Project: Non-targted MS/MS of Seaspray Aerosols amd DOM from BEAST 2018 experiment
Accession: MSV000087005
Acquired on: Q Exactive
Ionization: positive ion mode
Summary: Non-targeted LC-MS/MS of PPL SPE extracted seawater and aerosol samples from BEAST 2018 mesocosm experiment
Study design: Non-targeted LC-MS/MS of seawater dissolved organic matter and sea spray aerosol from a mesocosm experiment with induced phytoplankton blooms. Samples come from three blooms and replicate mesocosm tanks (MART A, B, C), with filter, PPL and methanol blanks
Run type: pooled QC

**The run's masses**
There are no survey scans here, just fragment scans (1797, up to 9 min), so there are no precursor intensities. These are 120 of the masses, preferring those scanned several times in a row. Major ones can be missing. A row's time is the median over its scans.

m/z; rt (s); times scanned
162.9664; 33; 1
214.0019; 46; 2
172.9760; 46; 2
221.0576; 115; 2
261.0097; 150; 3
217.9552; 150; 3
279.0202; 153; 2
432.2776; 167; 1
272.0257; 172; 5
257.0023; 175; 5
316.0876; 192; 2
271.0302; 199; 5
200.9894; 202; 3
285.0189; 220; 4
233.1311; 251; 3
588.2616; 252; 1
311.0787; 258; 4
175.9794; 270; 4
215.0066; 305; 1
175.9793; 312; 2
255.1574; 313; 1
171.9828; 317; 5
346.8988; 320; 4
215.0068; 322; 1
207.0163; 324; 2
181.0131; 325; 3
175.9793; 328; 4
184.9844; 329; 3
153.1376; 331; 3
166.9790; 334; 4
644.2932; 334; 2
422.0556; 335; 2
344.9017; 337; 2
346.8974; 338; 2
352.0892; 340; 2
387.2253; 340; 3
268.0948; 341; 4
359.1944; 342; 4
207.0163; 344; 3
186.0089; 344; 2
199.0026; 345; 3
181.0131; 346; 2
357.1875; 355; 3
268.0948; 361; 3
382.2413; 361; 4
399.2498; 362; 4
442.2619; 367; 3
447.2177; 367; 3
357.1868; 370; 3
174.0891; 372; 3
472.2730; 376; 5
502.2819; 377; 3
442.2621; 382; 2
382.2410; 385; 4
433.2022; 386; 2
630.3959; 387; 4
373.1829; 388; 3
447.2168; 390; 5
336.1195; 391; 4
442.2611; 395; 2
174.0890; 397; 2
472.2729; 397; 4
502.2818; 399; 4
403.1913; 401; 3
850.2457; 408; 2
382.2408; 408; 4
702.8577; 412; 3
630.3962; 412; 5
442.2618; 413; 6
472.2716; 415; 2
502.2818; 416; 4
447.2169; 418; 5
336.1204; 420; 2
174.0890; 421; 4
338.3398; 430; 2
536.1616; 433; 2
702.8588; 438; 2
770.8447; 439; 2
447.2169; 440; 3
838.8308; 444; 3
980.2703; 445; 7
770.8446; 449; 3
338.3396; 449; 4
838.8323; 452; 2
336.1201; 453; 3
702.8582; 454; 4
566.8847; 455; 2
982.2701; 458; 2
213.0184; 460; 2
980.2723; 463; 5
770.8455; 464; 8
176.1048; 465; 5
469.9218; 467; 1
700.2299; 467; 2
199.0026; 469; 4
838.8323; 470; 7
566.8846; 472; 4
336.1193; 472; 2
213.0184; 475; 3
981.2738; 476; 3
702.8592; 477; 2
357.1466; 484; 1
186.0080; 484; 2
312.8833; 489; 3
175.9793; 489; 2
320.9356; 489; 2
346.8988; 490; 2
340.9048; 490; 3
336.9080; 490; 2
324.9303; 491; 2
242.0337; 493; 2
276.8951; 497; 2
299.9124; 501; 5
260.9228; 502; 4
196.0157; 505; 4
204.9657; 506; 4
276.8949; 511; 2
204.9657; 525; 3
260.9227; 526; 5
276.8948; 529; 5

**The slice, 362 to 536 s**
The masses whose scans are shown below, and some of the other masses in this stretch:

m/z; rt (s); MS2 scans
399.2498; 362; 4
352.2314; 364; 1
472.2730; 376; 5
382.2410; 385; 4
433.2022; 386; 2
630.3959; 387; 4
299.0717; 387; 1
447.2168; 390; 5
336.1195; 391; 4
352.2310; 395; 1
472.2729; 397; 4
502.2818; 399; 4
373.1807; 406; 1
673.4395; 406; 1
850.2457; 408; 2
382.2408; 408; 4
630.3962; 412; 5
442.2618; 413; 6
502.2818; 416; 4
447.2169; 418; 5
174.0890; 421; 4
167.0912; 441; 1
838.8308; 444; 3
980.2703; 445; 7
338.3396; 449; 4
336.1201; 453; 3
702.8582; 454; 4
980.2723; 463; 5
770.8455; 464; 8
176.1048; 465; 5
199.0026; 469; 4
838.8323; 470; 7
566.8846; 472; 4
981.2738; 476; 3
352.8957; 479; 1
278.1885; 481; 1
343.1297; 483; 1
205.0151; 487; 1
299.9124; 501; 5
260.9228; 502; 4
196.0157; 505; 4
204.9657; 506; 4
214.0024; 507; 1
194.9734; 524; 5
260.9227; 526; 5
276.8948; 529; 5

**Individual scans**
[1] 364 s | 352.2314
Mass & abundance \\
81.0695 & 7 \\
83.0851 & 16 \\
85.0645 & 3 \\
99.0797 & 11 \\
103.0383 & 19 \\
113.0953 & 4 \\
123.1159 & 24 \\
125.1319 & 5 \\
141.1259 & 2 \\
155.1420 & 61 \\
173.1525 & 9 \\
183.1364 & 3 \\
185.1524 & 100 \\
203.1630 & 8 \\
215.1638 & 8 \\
C16H34NO7+; most likely C16H30O7 as [M+NH4]+. No structure assigned. Class: Carboxylic acids and derivatives.
Peaks:
m/z 215.1638 C12H23O3+
m/z 203.1630 C11H23O3+
m/z 185.1524 C11H21O2+
m/z 173.1525 C10H21O2+
m/z 155.1420 C10H19O+
m/z 125.1319 C9H17+
m/z 123.1159 C9H15+
m/z 103.0383 C4H7O3+
m/z 99.0797 C6H11O+
m/z 83.0851 C6H11+
m/z 81.0695 C6H9+

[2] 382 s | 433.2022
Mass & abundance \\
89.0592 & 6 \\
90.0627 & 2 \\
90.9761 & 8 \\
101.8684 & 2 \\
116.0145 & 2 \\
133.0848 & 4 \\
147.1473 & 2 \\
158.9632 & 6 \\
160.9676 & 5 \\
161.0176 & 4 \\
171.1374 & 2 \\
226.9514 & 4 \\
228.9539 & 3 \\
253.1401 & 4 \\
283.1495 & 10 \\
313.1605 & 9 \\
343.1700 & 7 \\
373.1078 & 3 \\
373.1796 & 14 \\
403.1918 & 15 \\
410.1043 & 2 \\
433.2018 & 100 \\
Precursor loses CH2O to 403.1918, C6H12O6 to 253.1401.

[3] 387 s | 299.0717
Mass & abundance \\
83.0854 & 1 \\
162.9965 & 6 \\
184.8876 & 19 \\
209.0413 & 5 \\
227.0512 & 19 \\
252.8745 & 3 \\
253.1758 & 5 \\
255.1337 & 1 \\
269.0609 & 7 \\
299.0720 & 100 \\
Precursor loses CH2O to 269.0609.

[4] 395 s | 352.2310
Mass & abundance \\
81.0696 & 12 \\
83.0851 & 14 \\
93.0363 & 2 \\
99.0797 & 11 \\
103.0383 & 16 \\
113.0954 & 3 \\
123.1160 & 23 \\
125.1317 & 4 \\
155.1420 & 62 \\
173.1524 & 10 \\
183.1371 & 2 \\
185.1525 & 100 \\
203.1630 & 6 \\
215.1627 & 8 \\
C16H34NO7+; most likely C16H30O7 as [M+NH4]+. No structure assigned. Class: Carboxylic acids and derivatives.
Peaks:
m/z 215.1627 C12H23O3+
m/z 203.1630 C11H23O3+
m/z 185.1525 C11H21O2+
m/z 173.1524 C10H21O2+
m/z 155.1420 C10H19O+
m/z 123.1160 C9H15+
m/z 103.0383 C4H7O3+
m/z 99.0797 C6H11O+
m/z 83.0851 C6H11+
m/z 81.0696 C6H9+

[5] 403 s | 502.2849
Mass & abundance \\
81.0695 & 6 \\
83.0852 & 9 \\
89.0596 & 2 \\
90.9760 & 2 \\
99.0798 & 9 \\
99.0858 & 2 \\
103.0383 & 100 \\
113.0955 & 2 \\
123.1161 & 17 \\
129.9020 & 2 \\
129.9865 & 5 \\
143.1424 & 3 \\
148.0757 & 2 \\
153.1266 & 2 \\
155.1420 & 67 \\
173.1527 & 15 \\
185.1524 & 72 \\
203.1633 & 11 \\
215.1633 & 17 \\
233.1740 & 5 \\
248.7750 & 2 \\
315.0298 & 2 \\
C21H44NO12+; most likely C21H40O12 as [M+NH4]+. No structure assigned.
Peaks:
m/z 233.1740 C12H25O4+
m/z 215.1633 C12H23O3+
m/z 203.1633 C11H23O3+
m/z 185.1524 C11H21O2+
m/z 173.1527 C10H21O2+
m/z 155.1420 C10H19O+
m/z 123.1161 C9H15+
m/z 103.0383 C4H7O3+
m/z 99.0798 C6H11O+
m/z 83.0852 C6H11+
m/z 81.0695 C6H9+

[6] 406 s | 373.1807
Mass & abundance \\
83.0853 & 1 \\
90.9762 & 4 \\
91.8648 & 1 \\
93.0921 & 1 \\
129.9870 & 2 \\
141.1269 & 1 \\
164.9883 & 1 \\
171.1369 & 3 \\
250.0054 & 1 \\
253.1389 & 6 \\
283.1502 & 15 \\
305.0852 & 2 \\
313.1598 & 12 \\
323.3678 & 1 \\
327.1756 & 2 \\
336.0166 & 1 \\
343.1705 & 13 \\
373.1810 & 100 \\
C16H30NaO8+; most likely C16H30O8 as [M+Na]+. No structure assigned.
Peaks:
m/z 373.1810 C16H30NaO8+ precursor
m/z 343.1705 C15H28NaO7+ loss of CH2O
m/z 327.1756 C15H28NaO6+ loss of CH2O2
m/z 313.1598 C14H26NaO6+ loss of C2H4O2
m/z 283.1502 C13H24NaO5+ loss of C3H6O3
m/z 253.1389 C12H22NaO4+
m/z 171.1369 C10H19O2+
m/z 141.1269 C9H17O+
m/z 83.0853 C6H11+

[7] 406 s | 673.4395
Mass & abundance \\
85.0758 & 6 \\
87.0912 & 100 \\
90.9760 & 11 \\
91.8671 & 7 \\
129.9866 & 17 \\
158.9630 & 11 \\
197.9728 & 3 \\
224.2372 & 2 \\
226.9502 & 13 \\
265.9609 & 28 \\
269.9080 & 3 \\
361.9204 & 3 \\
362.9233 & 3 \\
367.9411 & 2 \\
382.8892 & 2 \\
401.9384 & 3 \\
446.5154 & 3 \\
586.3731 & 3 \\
Not annotated.

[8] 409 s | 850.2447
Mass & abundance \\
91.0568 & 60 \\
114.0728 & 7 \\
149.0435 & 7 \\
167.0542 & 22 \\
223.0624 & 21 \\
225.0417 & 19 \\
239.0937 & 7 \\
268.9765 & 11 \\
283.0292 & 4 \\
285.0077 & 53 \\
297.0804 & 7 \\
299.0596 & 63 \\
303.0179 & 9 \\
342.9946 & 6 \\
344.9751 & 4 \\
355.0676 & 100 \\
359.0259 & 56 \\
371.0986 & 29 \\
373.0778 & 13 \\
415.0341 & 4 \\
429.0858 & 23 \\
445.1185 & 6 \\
Likely siloxane background ion.

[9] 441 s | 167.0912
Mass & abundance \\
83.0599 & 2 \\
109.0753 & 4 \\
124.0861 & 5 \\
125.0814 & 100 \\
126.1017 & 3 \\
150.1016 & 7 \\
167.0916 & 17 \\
C7H11N4O+; most likely C7H10N4O as [M+H]+. No structure assigned. Class: Organonitrogen compounds.
Peaks:
m/z 167.0916 C7H11N4O+ precursor
m/z 125.0814 C5H9N4+ loss of C2H2O
m/z 124.0861 C6H10N3+ loss of HNCO
m/z 109.0753 C6H9N2+ loss of CH2N2O
Possible structures for C7H10N4O [M+H]+ (probability):
CC(=O)Nc1nc(C)nc(C)n1 (in silico) (6%)
CC(=O)Nc1nnc(C)c(C)n1 (in silico) (5%)
N-[6-(methylamino)pyrimidin-4-yl]acetamide, CNc1cc(NC(C)=O)ncn1 (4%)
other (85%)

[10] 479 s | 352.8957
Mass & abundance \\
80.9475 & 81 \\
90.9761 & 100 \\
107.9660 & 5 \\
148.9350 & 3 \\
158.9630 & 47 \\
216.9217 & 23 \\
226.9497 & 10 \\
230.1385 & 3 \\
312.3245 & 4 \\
Likely inorganic or metal-containing ion.

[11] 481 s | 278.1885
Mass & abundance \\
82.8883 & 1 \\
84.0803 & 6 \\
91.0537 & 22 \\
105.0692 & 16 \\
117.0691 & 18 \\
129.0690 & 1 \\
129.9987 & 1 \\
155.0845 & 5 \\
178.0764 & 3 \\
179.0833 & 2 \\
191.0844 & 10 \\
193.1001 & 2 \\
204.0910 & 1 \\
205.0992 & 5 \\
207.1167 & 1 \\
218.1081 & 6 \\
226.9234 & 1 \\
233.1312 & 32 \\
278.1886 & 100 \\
Ion formula C20H24N+; adduct and structure open. Class: Dibenzocycloheptenes.
Peaks:
m/z 278.1886 C20H24N+ precursor
m/z 233.1312 C18H17+ loss of C2H7N
m/z 218.1081 C17H14+•
m/z 205.0992 C16H13+ loss of C4H11N
m/z 193.1001 C15H13+ loss of C5H11N
m/z 191.0844 C15H11+ loss of C5H13N
m/z 155.0845 C12H11+
m/z 129.0690 C10H9+
m/z 117.0691 C9H9+
m/z 105.0692 C8H9+
m/z 91.0537 C7H7+
m/z 84.0803 C5H10N+

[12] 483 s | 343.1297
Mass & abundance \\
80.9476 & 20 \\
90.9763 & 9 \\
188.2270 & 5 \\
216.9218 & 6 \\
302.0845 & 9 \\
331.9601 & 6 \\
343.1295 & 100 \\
Tentative composition C18H20ClN4O+.

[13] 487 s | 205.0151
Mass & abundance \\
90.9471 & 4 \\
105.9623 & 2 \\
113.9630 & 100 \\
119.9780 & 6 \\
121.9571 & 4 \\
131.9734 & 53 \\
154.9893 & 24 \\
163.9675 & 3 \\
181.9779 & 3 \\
Likely inorganic or metal-containing ion.

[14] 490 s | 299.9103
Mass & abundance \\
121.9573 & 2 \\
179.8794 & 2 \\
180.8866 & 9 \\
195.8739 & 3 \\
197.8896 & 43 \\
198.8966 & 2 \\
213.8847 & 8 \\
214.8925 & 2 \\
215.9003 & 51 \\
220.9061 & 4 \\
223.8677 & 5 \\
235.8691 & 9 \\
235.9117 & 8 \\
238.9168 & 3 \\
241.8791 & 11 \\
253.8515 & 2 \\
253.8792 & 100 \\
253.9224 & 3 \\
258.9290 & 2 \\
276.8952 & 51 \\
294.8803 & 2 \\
Likely inorganic or metal-containing ion.

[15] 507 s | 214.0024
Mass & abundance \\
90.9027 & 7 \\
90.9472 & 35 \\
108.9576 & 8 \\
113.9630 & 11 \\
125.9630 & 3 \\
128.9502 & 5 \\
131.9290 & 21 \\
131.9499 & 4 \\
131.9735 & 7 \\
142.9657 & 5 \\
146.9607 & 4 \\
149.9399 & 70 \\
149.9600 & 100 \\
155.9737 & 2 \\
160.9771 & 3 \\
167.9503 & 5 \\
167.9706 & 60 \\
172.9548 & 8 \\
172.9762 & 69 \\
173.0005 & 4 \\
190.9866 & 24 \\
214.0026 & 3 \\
Likely inorganic or metal-containing ion.

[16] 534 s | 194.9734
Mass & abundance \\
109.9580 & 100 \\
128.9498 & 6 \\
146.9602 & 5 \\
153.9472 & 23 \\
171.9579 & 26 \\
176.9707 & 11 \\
Likely inorganic or metal-containing ion.

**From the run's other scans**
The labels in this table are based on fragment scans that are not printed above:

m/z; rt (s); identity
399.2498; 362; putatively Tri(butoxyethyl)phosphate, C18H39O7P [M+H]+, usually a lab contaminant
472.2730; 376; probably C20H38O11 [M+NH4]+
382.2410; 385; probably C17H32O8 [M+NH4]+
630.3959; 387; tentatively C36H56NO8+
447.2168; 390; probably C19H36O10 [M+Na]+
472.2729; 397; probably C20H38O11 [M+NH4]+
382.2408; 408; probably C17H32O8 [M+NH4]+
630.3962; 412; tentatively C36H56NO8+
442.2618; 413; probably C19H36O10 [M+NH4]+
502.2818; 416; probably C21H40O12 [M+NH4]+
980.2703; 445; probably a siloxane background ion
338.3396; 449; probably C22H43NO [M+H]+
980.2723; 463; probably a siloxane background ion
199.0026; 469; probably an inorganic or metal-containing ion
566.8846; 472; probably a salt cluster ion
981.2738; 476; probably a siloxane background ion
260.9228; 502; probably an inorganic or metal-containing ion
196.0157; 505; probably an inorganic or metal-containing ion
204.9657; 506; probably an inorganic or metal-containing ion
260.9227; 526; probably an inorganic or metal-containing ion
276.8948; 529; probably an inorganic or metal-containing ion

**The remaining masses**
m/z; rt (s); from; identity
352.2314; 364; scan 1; probably C16H30O7 [M+NH4]+
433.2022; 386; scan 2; no label
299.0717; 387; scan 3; no label
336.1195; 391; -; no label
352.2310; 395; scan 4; probably C16H30O7 [M+NH4]+
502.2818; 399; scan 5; probably C21H40O12 [M+NH4]+
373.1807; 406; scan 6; probably C16H30O8 [M+Na]+
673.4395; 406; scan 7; no label
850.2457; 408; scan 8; probably a siloxane background ion
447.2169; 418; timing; probably [M+Na]+ of the molecule that gives 442.2618 (C19H36O10)
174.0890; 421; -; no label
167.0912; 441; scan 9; probably C7H10N4O [M+H]+
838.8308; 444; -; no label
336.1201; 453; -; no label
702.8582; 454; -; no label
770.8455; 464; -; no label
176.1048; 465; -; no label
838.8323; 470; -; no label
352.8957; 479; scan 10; probably an inorganic or metal-containing ion
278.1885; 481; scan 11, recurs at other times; C20H24N+ (perhaps background, or a peak's tail)
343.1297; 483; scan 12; tentatively C18H20ClN4O+
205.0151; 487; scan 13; probably an inorganic or metal-containing ion
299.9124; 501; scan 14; probably an inorganic or metal-containing ion
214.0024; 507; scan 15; probably an inorganic or metal-containing ion
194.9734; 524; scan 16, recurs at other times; probably an inorganic or metal-containing ion (perhaps background, or a peak's tail)

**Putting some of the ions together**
- At 413 s, 2 masses probably come from one molecule, C19H36O10: 442.2618 [M+NH4]+ and 447.2169 [M+Na]+.